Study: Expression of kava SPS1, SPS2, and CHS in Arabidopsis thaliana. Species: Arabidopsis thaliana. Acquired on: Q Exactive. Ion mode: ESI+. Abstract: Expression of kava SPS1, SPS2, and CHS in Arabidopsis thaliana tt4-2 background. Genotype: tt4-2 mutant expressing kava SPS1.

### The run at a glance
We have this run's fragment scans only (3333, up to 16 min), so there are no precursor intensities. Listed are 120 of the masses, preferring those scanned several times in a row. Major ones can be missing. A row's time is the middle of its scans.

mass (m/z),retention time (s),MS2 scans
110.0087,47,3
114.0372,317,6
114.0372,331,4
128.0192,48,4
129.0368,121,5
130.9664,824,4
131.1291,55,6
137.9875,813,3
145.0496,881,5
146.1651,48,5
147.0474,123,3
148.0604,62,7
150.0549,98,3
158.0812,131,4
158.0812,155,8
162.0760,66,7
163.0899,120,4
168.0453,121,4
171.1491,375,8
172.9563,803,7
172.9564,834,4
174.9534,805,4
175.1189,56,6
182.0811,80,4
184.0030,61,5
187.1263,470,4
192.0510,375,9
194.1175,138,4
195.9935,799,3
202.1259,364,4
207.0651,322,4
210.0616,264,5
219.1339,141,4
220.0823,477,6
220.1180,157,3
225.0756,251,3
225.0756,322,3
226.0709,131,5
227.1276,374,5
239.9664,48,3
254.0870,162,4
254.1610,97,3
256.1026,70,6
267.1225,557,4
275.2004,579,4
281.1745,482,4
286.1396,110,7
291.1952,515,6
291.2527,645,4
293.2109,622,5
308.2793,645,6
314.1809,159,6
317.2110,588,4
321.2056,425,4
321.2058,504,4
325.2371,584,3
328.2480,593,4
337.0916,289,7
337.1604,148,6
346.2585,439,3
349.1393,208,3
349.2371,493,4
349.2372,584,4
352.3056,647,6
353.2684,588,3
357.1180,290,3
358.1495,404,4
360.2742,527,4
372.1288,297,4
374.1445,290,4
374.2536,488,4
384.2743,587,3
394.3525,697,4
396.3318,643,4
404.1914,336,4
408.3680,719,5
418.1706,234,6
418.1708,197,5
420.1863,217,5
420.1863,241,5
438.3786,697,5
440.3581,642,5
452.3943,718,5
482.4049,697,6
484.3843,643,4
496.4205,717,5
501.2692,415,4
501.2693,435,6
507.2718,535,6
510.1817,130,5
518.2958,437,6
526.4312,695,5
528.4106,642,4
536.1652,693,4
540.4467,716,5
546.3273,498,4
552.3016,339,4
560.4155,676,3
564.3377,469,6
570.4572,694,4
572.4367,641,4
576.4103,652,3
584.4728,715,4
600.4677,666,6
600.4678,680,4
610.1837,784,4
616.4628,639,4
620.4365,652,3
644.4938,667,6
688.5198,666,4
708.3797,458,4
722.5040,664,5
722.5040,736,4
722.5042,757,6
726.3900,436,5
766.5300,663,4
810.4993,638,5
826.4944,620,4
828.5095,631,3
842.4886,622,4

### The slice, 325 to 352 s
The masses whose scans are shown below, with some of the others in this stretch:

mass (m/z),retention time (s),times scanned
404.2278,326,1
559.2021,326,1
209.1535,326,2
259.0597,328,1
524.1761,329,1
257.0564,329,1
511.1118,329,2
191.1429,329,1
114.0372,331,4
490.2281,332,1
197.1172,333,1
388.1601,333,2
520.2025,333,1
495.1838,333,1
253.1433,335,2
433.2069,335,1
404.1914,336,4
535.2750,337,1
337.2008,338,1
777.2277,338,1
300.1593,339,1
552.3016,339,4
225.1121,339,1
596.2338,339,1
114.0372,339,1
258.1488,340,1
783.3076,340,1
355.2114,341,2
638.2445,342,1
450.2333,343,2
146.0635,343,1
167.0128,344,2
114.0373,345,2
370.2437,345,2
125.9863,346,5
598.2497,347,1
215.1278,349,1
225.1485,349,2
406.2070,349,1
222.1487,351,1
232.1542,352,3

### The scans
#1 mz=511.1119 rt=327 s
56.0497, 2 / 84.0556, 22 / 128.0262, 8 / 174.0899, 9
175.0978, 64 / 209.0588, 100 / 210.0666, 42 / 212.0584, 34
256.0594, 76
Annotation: Ion formula C18H21Cl2N10O4+; adduct and structure open. (p = 0.99). Class: Organonitrogen compounds.
Assigned peaks:
m/z 212.0584 C9H11ClN3O+
m/z 210.0666 C12H8N3O+
m/z 209.0588 C9H10ClN4+
m/z 175.0978 C9H11N4+
m/z 128.0262 C6H7ClN+
m/z 84.0556 C3H6N3+

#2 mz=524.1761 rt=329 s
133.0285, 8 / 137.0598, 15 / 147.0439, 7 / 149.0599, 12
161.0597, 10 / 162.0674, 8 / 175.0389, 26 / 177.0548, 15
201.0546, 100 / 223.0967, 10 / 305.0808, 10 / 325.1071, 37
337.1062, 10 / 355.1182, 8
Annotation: Tentatively Feruloylmalate(4-O-8)Coniferyl alcohol-2, COc1cc(C(O)C(CO)Oc2ccc(C=CC(=O)OC(CC(=O)O)C(=O)O)cc2OC)ccc1O (C24H26O12, [M+NH4]+). (p = 0.61).
Ranked candidates for C24H26O12 [M+NH4]+:
Feruloylmalate(4-O-8)Coniferyl alcohol-2, COc1cc(C(O)C(CO)Oc2ccc(C=CC(=O)OC(CC(=O)O)C(=O)O)cc2OC)ccc1O: 61%
not listed: 39%
Assigned peaks:
m/z 355.1182 C20H19O6+ (loss of C4H11NO6)
m/z 325.1071 C19H17O5+ (loss of C5H13NO7)
m/z 223.0967 C12H15O4+
m/z 201.0546 C12H9O3+
m/z 177.0548 C10H9O3+
m/z 175.0389 C10H7O3+
m/z 161.0597 C10H9O2+
m/z 149.0599 C9H9O2+
m/z 147.0439 C9H7O2+
m/z 137.0598 C8H9O2+
m/z 133.0285 C8H5O2+

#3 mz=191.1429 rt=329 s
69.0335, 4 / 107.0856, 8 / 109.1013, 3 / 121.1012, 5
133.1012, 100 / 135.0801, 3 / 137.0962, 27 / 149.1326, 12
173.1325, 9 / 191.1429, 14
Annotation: Ion formula C13H19O+; adduct and structure open. (p = 1.00).
Assigned peaks:
m/z 191.1429 C13H19O+ (precursor)
m/z 173.1325 C13H17+ (loss of H2O)
m/z 149.1326 C11H17+ (loss of C2H2O)
m/z 137.0962 C9H13O+ (loss of C4H6)
m/z 133.1012 C10H13+ (loss of C3H6O)
m/z 121.1012 C9H13+ (loss of C4H6O)
m/z 107.0856 C8H11+ (loss of C5H8O)

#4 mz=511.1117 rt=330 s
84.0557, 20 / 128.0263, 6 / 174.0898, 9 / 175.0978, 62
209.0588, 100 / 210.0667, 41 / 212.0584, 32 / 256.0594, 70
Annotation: Ion formula C18H21Cl2N10O4+; adduct and structure open. (p = 0.99). Class: Organonitrogen compounds.
Assigned peaks:
m/z 212.0584 C9H11ClN3O+
m/z 210.0667 C12H8N3O+
m/z 175.0978 C9H11N4+
m/z 128.0263 C6H7ClN+
m/z 84.0557 C3H6N3+

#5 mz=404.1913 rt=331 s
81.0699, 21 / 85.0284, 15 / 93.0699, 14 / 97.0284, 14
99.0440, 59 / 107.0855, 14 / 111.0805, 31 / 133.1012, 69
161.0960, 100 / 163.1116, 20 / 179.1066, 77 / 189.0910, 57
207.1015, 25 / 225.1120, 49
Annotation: Likely formula C18H26O9 ([M+NH4]+, ion C18H30NO9+). (p = 1.00).
Assigned peaks:
m/z 225.1120 C12H17O4+ (loss of C6H13NO5)
m/z 207.1015 C12H15O3+ (loss of C6H15NO6)
m/z 189.0910 C12H13O2+
m/z 179.1066 C11H15O2+
m/z 163.1116 C11H15O+
m/z 161.0960 C11H13O+
m/z 133.1012 C10H13+
m/z 111.0805 C7H11O+
m/z 107.0855 C8H11+
m/z 99.0440 C5H7O2+
m/z 97.0284 C5H5O2+
m/z 93.0699 C7H9+
m/z 85.0284 C4H5O2+
m/z 81.0699 C6H9+

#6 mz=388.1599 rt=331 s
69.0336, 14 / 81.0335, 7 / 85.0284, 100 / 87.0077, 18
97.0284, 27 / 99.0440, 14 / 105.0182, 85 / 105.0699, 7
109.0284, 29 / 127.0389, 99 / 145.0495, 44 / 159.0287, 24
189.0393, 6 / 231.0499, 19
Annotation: Likely formula C17H22O9 ([M+NH4]+, ion C17H26NO9+). (p = 0.99). Class: Organooxygen compounds.
Ranked candidates for C17H22O9 [M+NH4]+:
O=C(O)CC(=O)OCC1OC(OCCc2ccccc2)C(O)C(O)C1O (in silico): 15%
not listed: 85%
Assigned peaks:
m/z 231.0499 C9H11O7+ (loss of C8H15NO2)
m/z 189.0393 C7H9O6+ (loss of C10H17NO3)
m/z 159.0287 C6H7O5+
m/z 145.0495 C6H9O4+
m/z 127.0389 C6H7O3+
m/z 109.0284 C6H5O2+
m/z 105.0699 C8H9+
m/z 105.0182 C3H5O4+
m/z 99.0440 C5H7O2+
m/z 97.0284 C5H5O2+
m/z 87.0077 C3H3O3+
m/z 85.0284 C4H5O2+
m/z 81.0335 C5H5O+
m/z 69.0336 C4H5O+

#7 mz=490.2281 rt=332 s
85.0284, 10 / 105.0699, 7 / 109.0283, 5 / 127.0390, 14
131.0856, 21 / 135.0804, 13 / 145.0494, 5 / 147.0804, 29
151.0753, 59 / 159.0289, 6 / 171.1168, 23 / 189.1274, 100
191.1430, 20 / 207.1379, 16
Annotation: Likely formula C22H32O11 ([M+NH4]+, ion C22H36NO11+). (p = 0.98).
Assigned peaks:
m/z 207.1379 C13H19O2+
m/z 191.1430 C13H19O+
m/z 189.1274 C13H17O+
m/z 171.1168 C13H15+
m/z 159.0289 C6H7O5+
m/z 151.0753 C9H11O2+
m/z 147.0804 C10H11O+
m/z 145.0494 C6H9O4+
m/z 135.0804 C9H11O+
m/z 131.0856 C10H11+
m/z 127.0390 C6H7O3+
m/z 109.0283 C6H5O2+
m/z 105.0699 C8H9+
m/z 85.0284 C4H5O2+

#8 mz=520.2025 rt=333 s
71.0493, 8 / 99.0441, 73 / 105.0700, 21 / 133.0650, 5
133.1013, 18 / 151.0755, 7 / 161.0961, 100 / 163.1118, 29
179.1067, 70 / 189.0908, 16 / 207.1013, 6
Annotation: Tentative composition C22H34NO13+. (p = 0.51).
Assigned peaks:
m/z 207.1013 C12H15O3+
m/z 189.0908 C12H13O2+
m/z 179.1067 C11H15O2+
m/z 163.1118 C11H15O+
m/z 161.0961 C11H13O+
m/z 151.0755 C9H11O2+
m/z 133.1013 C10H13+
m/z 133.0650 C9H9O+
m/z 105.0700 C8H9+
m/z 99.0441 C5H7O2+
m/z 71.0493 C4H7O+

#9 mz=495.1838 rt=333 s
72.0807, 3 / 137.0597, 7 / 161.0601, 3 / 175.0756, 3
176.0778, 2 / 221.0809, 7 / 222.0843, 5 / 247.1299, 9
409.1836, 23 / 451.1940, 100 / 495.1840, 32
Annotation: Elutes with scan 7, and together they fit one molecule, C22H32O11, as [M+NH4]+ there and [M+Na]+ here. So this ion is probably C22H32NaO11+.
Assigned peaks:
m/z 495.1840 C22H32NaO11+ (precursor)
m/z 451.1940 C21H32NaO9+ (loss of CO2)
m/z 409.1836 C19H30NaO8+ (loss of C3H2O3)
m/z 247.1299 C13H20NaO3+
m/z 221.0809 C12H13O4+
m/z 137.0597 C8H9O2+

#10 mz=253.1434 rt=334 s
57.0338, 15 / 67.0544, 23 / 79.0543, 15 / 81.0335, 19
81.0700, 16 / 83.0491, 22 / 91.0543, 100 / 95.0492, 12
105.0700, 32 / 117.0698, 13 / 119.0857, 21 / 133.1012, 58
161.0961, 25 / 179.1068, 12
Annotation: Ion formula C14H21O4+; adduct and structure open. (p = 1.00).
Assigned peaks:
m/z 179.1068 C11H15O2+ (loss of C3H6O2)
m/z 161.0961 C11H13O+ (loss of C3H8O3)
m/z 133.1012 C10H13+ (loss of C4H8O4)
m/z 119.0857 C9H11+ (loss of C5H10O4)
m/z 117.0698 C9H9+ (loss of C5H12O4)
m/z 105.0700 C8H9+ (loss of C6H12O4)
m/z 95.0492 C6H7O+ (loss of C8H14O3)
m/z 91.0543 C7H7+ (loss of C7H14O4)
m/z 83.0491 C5H7O+ (loss of C9H14O3)
m/z 81.0700 C6H9+ (loss of C8H12O4)
m/z 81.0335 C5H5O+ (loss of C9H16O3)
m/z 79.0543 C6H7+ (loss of C8H14O4)
m/z 67.0544 C5H7+ (loss of C9H14O4)
m/z 57.0338 C3H5O+ (loss of C11H16O3)

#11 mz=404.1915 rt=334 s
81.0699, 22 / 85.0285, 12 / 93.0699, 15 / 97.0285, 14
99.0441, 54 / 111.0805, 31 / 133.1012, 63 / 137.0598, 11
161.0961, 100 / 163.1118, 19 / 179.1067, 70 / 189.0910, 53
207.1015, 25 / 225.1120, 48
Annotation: Likely formula C18H26O9 ([M+NH4]+, ion C18H30NO9+). (p = 1.00).
Assigned peaks:
m/z 225.1120 C12H17O4+ (loss of C6H13NO5)
m/z 207.1015 C12H15O3+ (loss of C6H15NO6)
m/z 189.0910 C12H13O2+
m/z 179.1067 C11H15O2+
m/z 163.1118 C11H15O+
m/z 161.0961 C11H13O+
m/z 137.0598 C8H9O2+
m/z 133.1012 C10H13+
m/z 111.0805 C7H11O+
m/z 99.0441 C5H7O2+
m/z 97.0285 C5H5O2+
m/z 93.0699 C7H9+
m/z 85.0285 C4H5O2+
m/z 81.0699 C6H9+

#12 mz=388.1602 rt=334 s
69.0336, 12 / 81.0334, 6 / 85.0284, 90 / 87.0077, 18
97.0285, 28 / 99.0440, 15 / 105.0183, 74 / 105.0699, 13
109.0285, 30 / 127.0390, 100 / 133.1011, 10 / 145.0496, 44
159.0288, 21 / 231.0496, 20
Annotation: Likely formula C17H22O9 ([M+NH4]+, ion C17H26NO9+). (p = 0.99). Class: Organooxygen compounds.
Ranked candidates for C17H22O9 [M+NH4]+:
O=C(O)CC(=O)OCC1OC(OCCc2ccccc2)C(O)C(O)C1O (in silico): 15%
not listed: 85%
Assigned peaks:
m/z 231.0496 C9H11O7+ (loss of C8H15NO2)
m/z 159.0288 C6H7O5+
m/z 145.0496 C6H9O4+
m/z 133.1011 C10H13+
m/z 127.0390 C6H7O3+
m/z 109.0285 C6H5O2+
m/z 105.0699 C8H9+
m/z 105.0183 C3H5O4+
m/z 99.0440 C5H7O2+
m/z 97.0285 C5H5O2+
m/z 87.0077 C3H3O3+
m/z 85.0284 C4H5O2+
m/z 81.0334 C5H5O+
m/z 69.0336 C4H5O+

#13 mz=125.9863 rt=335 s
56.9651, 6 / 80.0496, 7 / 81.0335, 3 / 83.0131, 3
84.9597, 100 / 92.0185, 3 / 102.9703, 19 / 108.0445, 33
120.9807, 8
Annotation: Likely calcium adduct ion: CaC3H4NO2+. (p = 0.65)

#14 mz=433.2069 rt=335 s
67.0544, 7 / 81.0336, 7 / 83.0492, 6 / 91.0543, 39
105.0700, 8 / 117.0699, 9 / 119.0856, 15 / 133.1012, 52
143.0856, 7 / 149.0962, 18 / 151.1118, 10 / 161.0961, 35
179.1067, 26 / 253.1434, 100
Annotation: Likely formula C20H32O10 ([M+H]+, ion C20H33O10+). (p = 0.96).
Assigned peaks:
m/z 253.1434 C14H21O4+ (loss of C6H12O6)
m/z 179.1067 C11H15O2+
m/z 161.0961 C11H13O+
m/z 151.1118 C10H15O+
m/z 149.0962 C10H13O+
m/z 143.0856 C11H11+
m/z 133.1012 C10H13+
m/z 119.0856 C9H11+
m/z 117.0699 C9H9+
m/z 105.0700 C8H9+
m/z 91.0543 C7H7+
m/z 83.0492 C5H7O+
m/z 81.0336 C5H5O+
m/z 67.0544 C5H7+

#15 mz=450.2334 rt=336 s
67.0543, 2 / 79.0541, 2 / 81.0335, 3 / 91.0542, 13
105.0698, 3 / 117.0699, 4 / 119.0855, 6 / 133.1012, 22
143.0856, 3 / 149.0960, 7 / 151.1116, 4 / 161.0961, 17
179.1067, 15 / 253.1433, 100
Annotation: Likely formula C20H32O10 ([M+NH4]+, ion C20H36NO10+). (p = 0.99).
Assigned peaks:
m/z 253.1433 C14H21O4+ (loss of C6H15NO6)
m/z 179.1067 C11H15O2+
m/z 161.0961 C11H13O+
m/z 151.1116 C10H15O+
m/z 149.0960 C10H13O+
m/z 133.1012 C10H13+
m/z 119.0855 C9H11+
m/z 91.0542 C7H7+

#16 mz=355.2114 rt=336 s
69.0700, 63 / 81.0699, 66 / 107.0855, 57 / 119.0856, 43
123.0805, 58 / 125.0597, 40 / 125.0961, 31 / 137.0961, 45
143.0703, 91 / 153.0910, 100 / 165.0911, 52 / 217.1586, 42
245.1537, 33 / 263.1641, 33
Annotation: Ion formula C19H31O6+; adduct and structure open. (p = 0.97).
Assigned peaks:
m/z 263.1641 C16H23O3+ (loss of C3H8O3)
m/z 245.1537 C16H21O2+
m/z 217.1586 C15H21O+ (loss of C4H10O5)
m/z 165.0911 C10H13O2+ (loss of C9H18O4)
m/z 153.0910 C9H13O2+
m/z 143.0703 C7H11O3+
m/z 137.0961 C9H13O+
m/z 125.0961 C8H13O+
m/z 125.0597 C7H9O2+
m/z 123.0805 C8H11O+
m/z 119.0856 C9H11+
m/z 107.0855 C8H11+
m/z 81.0699 C6H9+
m/z 69.0700 C5H9+

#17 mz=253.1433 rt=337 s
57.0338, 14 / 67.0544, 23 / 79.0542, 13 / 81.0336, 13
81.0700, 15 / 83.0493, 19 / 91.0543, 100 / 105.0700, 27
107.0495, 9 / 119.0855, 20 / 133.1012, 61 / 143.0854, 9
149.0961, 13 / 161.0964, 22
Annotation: Ion formula C14H21O4+; adduct and structure open. (p = 1.00).
Assigned peaks:
m/z 161.0964 C11H13O+ (loss of C3H8O3)
m/z 149.0961 C10H13O+ (loss of C4H8O3)
m/z 143.0854 C11H11+
m/z 133.1012 C10H13+ (loss of C4H8O4)
m/z 119.0855 C9H11+ (loss of C5H10O4)
m/z 107.0495 C7H7O+ (loss of C7H14O3)
m/z 105.0700 C8H9+ (loss of C6H12O4)
m/z 91.0543 C7H7+ (loss of C7H14O4)
m/z 83.0493 C5H7O+ (loss of C9H14O3)
m/z 81.0700 C6H9+ (loss of C8H12O4)
m/z 81.0336 C5H5O+ (loss of C9H16O3)
m/z 79.0542 C6H7+ (loss of C8H14O4)
m/z 67.0544 C5H7+ (loss of C9H14O4)
m/z 57.0338 C3H5O+ (loss of C11H16O3)

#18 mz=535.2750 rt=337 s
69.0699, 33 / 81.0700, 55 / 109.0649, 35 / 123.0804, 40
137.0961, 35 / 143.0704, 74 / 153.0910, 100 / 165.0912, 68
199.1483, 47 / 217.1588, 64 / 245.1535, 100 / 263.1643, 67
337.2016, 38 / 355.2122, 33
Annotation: Ion formula C25H43O12+; adduct and structure open. (p = 0.94).
Assigned peaks:
m/z 355.2122 C19H31O6+ (loss of C6H12O6)
m/z 337.2016 C19H29O5+ (loss of C6H14O7)
m/z 263.1643 C16H23O3+
m/z 245.1535 C16H21O2+
m/z 217.1588 C15H21O+
m/z 199.1483 C15H19+
m/z 165.0912 C10H13O2+
m/z 153.0910 C9H13O2+
m/z 143.0704 C7H11O3+
m/z 137.0961 C9H13O+
m/z 123.0804 C8H11O+
m/z 109.0649 C7H9O+
m/z 81.0700 C6H9+
m/z 69.0699 C5H9+

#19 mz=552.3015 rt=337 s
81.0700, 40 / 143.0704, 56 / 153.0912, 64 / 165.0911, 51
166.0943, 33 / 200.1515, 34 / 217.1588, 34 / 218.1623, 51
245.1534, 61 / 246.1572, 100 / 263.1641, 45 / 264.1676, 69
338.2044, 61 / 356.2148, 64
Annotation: Likely formula C25H42O12 ([M+NH4]+, ion C25H46NO12+). This scan alone may not settle the call. (p = 0.92).
Assigned peaks:
m/z 263.1641 C16H23O3+
m/z 245.1534 C16H21O2+
m/z 217.1588 C15H21O+
m/z 165.0911 C10H13O2+
m/z 153.0912 C9H13O2+
m/z 143.0704 C7H11O3+
m/z 81.0700 C6H9+

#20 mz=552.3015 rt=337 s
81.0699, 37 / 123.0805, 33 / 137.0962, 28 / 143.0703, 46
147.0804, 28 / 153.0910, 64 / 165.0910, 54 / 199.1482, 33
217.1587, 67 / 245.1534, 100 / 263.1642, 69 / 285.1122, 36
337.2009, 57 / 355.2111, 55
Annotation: Likely formula C25H42O12 ([M+NH4]+, ion C25H46NO12+). (p = 0.99).
Assigned peaks:
m/z 355.2111 C19H31O6+ (loss of C6H15NO6)
m/z 285.1122 C17H17O4+
m/z 263.1642 C16H23O3+
m/z 245.1534 C16H21O2+
m/z 217.1587 C15H21O+
m/z 199.1482 C15H19+
m/z 165.0910 C10H13O2+
m/z 153.0910 C9H13O2+
m/z 147.0804 C10H11O+
m/z 143.0703 C7H11O3+
m/z 137.0962 C9H13O+
m/z 123.0805 C8H11O+
m/z 81.0699 C6H9+

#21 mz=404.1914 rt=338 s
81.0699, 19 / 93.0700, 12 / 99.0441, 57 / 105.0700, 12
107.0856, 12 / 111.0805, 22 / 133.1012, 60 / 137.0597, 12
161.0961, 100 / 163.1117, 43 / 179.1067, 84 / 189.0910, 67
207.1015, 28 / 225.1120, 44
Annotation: Likely formula C18H26O9 ([M+NH4]+, ion C18H30NO9+). (p = 1.00).
Assigned peaks:
m/z 225.1120 C12H17O4+ (loss of C6H13NO5)
m/z 207.1015 C12H15O3+ (loss of C6H15NO6)
m/z 189.0910 C12H13O2+
m/z 179.1067 C11H15O2+
m/z 163.1117 C11H15O+
m/z 161.0961 C11H13O+
m/z 137.0597 C8H9O2+
m/z 133.1012 C10H13+
m/z 111.0805 C7H11O+
m/z 107.0856 C8H11+
m/z 105.0700 C8H9+
m/z 99.0441 C5H7O2+
m/z 93.0700 C7H9+
m/z 81.0699 C6H9+

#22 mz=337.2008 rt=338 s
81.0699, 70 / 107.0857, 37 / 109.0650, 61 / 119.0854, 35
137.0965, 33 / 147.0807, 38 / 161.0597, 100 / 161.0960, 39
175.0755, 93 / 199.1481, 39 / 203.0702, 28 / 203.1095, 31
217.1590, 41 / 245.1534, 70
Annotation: Ion formula C19H29O5+; adduct and structure open. (p = 0.99).
Assigned peaks:
m/z 245.1534 C16H21O2+ (loss of C3H8O3)
m/z 217.1590 C15H21O+ (loss of C4H8O4)
m/z 199.1481 C15H19+ (loss of C4H10O5)
m/z 175.0755 C11H11O2+ (loss of C8H18O3)
m/z 161.0960 C11H13O+ (loss of C8H16O4)
m/z 161.0597 C10H9O2+ (loss of C9H20O3)
m/z 147.0807 C10H11O+ (loss of C9H18O4)
m/z 137.0965 C9H13O+
m/z 119.0854 C9H11+
m/z 109.0650 C7H9O+
m/z 107.0857 C8H11+
m/z 81.0699 C6H9+

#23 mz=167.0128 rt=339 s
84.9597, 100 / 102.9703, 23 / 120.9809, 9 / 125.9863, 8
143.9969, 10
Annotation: Reads as inorganic or metal-containing ion. (p = 0.80)

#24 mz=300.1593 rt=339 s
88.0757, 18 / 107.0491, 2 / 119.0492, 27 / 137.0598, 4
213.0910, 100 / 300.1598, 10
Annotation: Likely formula C18H21NO3 ([M+H]+, ion C18H22NO3+). (p = 0.99).
Assigned peaks:
m/z 300.1598 C18H22NO3+ (precursor)
m/z 213.0910 C14H13O2+ (loss of C4H9NO)
m/z 119.0492 C8H7O+ (loss of C10H15NO2)
m/z 88.0757 C4H10NO+

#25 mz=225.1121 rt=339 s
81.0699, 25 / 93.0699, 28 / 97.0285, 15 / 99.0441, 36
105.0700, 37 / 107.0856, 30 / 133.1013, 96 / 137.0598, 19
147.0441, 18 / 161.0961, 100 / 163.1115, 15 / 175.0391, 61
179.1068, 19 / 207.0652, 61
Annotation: Ion formula C12H17O4+; adduct and structure open. (p = 1.00).
Assigned peaks:
m/z 179.1068 C11H15O2+ (loss of CH2O2)
m/z 163.1115 C11H15O+ (loss of CH2O3)
m/z 161.0961 C11H13O+ (loss of CH2O2 + H2O)
m/z 147.0441 C9H7O2+
m/z 137.0598 C8H9O2+ (loss of C4H8O2)
m/z 133.1013 C10H13+ (loss of C2H4O4)
m/z 107.0856 C8H11+ (loss of C4H6O4)
m/z 105.0700 C8H9+ (loss of C4H8O4)
m/z 99.0441 C5H7O2+ (loss of C7H10O2)
m/z 97.0285 C5H5O2+ (loss of C7H12O2)
m/z 93.0699 C7H9+ (loss of C5H8O4)
m/z 81.0699 C6H9+ (loss of C6H8O4)

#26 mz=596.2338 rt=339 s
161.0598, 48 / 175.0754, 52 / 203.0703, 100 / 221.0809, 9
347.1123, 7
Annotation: Tentative composition C28H38NO13+. (p = 0.68).
Ranked candidates for C28H34O13 [M+NH4]+:
COc1cc(C2OCC3C(c4cc(OC)c5c(c4)OCO5)OCC23)cc(OC2OC(CO)C(O)C(O)C2O)c1OC: 30%
not listed: 70%
Assigned peaks:
m/z 347.1123 C18H19O7+
m/z 221.0809 C12H13O4+
m/z 203.0703 C12H11O3+
m/z 175.0754 C11H11O2+
m/z 161.0598 C10H9O2+

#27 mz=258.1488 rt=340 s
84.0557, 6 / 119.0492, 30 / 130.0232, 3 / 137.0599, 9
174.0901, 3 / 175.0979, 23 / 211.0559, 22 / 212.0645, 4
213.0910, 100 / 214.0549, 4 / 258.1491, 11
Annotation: Ion formula C16H20NO2+; adduct and structure open. (p = 1.00). Class: Benzene and substituted derivatives.
Assigned peaks:
m/z 258.1491 C16H20NO2+ (precursor)
m/z 213.0910 C14H13O2+ (loss of C2H7N)
m/z 137.0599 C8H9O2+ (loss of C8H11N)
m/z 119.0492 C8H7O+ (loss of C8H13NO)

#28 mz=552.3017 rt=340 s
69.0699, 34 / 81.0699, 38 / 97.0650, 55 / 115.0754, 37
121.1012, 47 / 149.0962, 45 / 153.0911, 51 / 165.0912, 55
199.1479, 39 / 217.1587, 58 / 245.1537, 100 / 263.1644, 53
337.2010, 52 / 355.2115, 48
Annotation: Likely formula C25H42O12 ([M+NH4]+, ion C25H46NO12+). (p = 0.97).
Assigned peaks:
m/z 355.2115 C19H31O6+ (loss of C6H15NO6)
m/z 263.1644 C16H23O3+
m/z 245.1537 C16H21O2+
m/z 217.1587 C15H21O+
m/z 199.1479 C15H19+
m/z 165.0912 C10H13O2+
m/z 153.0911 C9H13O2+
m/z 149.0962 C10H13O+
m/z 121.1012 C9H13+
m/z 115.0754 C6H11O2+
m/z 97.0650 C6H9O+
m/z 81.0699 C6H9+
m/z 69.0699 C5H9+

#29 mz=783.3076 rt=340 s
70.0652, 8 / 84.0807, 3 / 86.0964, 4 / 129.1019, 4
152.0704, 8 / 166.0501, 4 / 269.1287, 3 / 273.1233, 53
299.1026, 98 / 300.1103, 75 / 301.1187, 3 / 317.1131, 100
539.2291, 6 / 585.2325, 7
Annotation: Low-mass fragments fit 152.0704 C8H10NO2+, 70.0652 C4H8N+.

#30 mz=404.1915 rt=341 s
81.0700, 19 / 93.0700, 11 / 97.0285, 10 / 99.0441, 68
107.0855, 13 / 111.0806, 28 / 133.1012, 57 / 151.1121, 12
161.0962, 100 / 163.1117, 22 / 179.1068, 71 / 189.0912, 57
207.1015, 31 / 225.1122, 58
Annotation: Likely formula C18H26O9 ([M+NH4]+, ion C18H30NO9+). (p = 1.00).
Assigned peaks:
m/z 225.1122 C12H17O4+ (loss of C6H13NO5)
m/z 207.1015 C12H15O3+ (loss of C6H15NO6)
m/z 189.0912 C12H13O2+
m/z 179.1068 C11H15O2+
m/z 163.1117 C11H15O+
m/z 161.0962 C11H13O+
m/z 151.1121 C10H15O+
m/z 133.1012 C10H13+
m/z 111.0806 C7H11O+
m/z 107.0855 C8H11+
m/z 99.0441 C5H7O2+
m/z 97.0285 C5H5O2+
m/z 93.0700 C7H9+
m/z 81.0700 C6H9+

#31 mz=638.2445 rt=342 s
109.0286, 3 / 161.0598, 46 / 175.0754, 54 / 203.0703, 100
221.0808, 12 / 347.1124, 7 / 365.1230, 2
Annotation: Tentative composition C30H40NO14+. (p = 0.51).
Assigned peaks:
m/z 347.1124 C18H19O7+
m/z 221.0808 C12H13O4+
m/z 203.0703 C12H11O3+
m/z 175.0754 C11H11O2+
m/z 161.0598 C10H9O2+

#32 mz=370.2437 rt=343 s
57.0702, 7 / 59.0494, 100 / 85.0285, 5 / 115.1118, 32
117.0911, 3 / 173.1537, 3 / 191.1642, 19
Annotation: Likely formula C16H32O8 ([M+NH4]+, ion C16H36NO8+). (p = 0.99). Class: Organooxygen compounds.
Ranked candidates for C16H32O8 [M+NH4]+:
CCCCOCC(C)OCC(C)OC1OC(CO)C(O)C(O)C1O (in silico): 17%
not listed: 83%
Assigned peaks:
m/z 191.1642 C10H23O3+ (loss of C6H13NO5)
m/z 115.1118 C7H15O+
m/z 85.0285 C4H5O2+
m/z 59.0494 C3H7O+
m/z 57.0702 C4H9+

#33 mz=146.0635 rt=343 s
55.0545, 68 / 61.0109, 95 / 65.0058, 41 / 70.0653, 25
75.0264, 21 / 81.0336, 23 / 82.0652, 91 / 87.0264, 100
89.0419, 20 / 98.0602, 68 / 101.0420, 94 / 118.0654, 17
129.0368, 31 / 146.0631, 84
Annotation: Ion formula C6H12NOS+; adduct and structure open. (p = 1.00). Class: Sulfoxides.
Assigned peaks:
m/z 146.0631 C6H12NOS+ (precursor)
m/z 129.0368 C6H9OS+ (loss of NH3)
m/z 101.0420 C5H9S+ (loss of CH3NO)
m/z 98.0602 C5H8NO+ (loss of CH4S)
m/z 89.0419 C4H9S+ (loss of C2H3NO)
m/z 87.0264 C4H7S+ (loss of C2H5NO)
m/z 82.0652 C5H8N+ (loss of CH4OS)
m/z 81.0336 C5H5O+
m/z 75.0264 C3H7S+ (loss of C3H5NO)
m/z 70.0653 C4H8N+ (loss of C2H4OS)
m/z 65.0058 CH5OS+ (loss of C5H7N)
m/z 61.0109 C2H5S+ (loss of C4H7NO)
m/z 55.0545 C4H7+ (loss of C2H5NOS)

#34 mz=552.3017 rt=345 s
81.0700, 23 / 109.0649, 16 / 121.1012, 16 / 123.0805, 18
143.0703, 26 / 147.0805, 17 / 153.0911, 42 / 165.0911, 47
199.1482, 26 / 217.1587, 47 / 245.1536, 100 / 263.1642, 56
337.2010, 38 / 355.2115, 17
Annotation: Likely formula C25H42O12 ([M+NH4]+, ion C25H46NO12+). (p = 0.99).
Assigned peaks:
m/z 355.2115 C19H31O6+ (loss of C6H15NO6)
m/z 263.1642 C16H23O3+
m/z 245.1536 C16H21O2+
m/z 217.1587 C15H21O+
m/z 199.1482 C15H19+
m/z 165.0911 C10H13O2+
m/z 153.0911 C9H13O2+
m/z 147.0805 C10H11O+
m/z 143.0703 C7H11O3+
m/z 123.0805 C8H11O+
m/z 121.1012 C9H13+
m/z 109.0649 C7H9O+
m/z 81.0700 C6H9+

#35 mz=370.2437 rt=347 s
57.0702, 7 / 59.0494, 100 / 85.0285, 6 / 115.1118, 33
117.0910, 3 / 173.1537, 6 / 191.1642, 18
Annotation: Likely formula C16H32O8 ([M+NH4]+, ion C16H36NO8+). (p = 0.99). Class: Organooxygen compounds.
Ranked candidates for C16H32O8 [M+NH4]+:
CCCCOCC(C)OCC(C)OC1OC(CO)C(O)C(O)C1O (in silico): 17%
not listed: 83%
Assigned peaks:
m/z 191.1642 C10H23O3+ (loss of C6H13NO5)
m/z 173.1537 C10H21O2+ (loss of C6H15NO6)
m/z 115.1118 C7H15O+
m/z 85.0285 C4H5O2+
m/z 59.0494 C3H7O+
m/z 57.0702 C4H9+

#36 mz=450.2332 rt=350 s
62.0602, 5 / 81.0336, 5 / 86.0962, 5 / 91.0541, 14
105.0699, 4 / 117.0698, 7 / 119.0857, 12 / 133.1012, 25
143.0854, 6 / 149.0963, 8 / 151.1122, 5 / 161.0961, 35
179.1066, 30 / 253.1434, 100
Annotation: Likely formula C20H32O10 ([M+NH4]+, ion C20H36NO10+). (p = 0.99).
Assigned peaks:
m/z 253.1434 C14H21O4+ (loss of C6H15NO6)
m/z 179.1066 C11H15O2+
m/z 161.0961 C11H13O+
m/z 151.1122 C10H15O+
m/z 149.0963 C10H13O+
m/z 143.0854 C11H11+
m/z 133.1012 C10H13+
m/z 119.0857 C9H11+
m/z 117.0698 C9H9+
m/z 91.0541 C7H7+
m/z 81.0336 C5H5O+

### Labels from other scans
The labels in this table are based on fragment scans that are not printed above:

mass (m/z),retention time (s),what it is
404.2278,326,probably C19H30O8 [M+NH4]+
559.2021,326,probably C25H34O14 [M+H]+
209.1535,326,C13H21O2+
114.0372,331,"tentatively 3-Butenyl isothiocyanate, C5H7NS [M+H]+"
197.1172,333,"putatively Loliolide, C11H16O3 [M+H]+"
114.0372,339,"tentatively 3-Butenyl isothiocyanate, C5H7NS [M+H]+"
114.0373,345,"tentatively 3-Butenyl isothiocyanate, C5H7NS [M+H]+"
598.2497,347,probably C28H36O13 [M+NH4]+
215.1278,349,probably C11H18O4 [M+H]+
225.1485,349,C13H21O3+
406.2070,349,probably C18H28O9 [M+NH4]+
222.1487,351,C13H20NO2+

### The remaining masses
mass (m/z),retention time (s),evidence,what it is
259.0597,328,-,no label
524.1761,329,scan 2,"tentatively Feruloylmalate(4-O-8)Coniferyl alcohol-2, C24H26O12 [M+NH4]+"
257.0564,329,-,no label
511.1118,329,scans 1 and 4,C18H21Cl2N10O4+
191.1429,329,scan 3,C13H19O+
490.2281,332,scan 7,probably C22H32O11 [M+NH4]+
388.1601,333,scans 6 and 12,probably C17H22O9 [M+NH4]+
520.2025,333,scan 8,tentatively C22H34NO13+
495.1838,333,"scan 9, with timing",probably [M+Na]+ of the molecule that gives 490.2281 (C22H32O11)
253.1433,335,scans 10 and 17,C14H21O4+
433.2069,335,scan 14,probably C20H32O10 [M+H]+
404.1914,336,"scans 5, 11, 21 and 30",probably C18H26O9 [M+NH4]+
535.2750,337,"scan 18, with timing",probably [M+H]+ of the molecule that gives 552.3016 (C25H42O12)
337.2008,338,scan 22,C19H29O5+
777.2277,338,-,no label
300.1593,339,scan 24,probably C18H21NO3 [M+H]+
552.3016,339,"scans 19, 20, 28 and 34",probably C25H42O12 [M+NH4]+
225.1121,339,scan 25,C12H17O4+
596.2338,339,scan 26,tentatively C28H38NO13+
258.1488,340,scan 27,C16H20NO2+
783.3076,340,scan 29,no label
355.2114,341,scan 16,C19H31O6+
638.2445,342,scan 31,tentatively C30H40NO14+
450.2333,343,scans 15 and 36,probably C20H32O10 [M+NH4]+
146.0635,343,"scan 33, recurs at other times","C6H12NOS+ (perhaps background, or a peak's tail)"
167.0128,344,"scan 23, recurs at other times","probably an inorganic or metal-containing ion (perhaps background, or a peak's tail)"
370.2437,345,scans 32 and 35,probably C16H32O8 [M+NH4]+
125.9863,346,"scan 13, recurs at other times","probably a calcium adduct ion (perhaps background, or a peak's tail)"
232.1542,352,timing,probably [M+NH4]+ of the molecule that gives 215.1278 (C11H18O4)

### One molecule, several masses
- At 332 s, 2 masses probably come from one molecule, C22H32O11: 490.2281 [M+NH4]+ and 495.1838 [M+Na]+.
- At 339 s, 2 masses probably come from one molecule, C25H42O12: 552.3016 [M+NH4]+ and 535.2750 [M+H]+.
- At 349 s, 2 masses probably come from one molecule, C11H18O4: 215.1278 [M+H]+ and 232.1542 [M+NH4]+.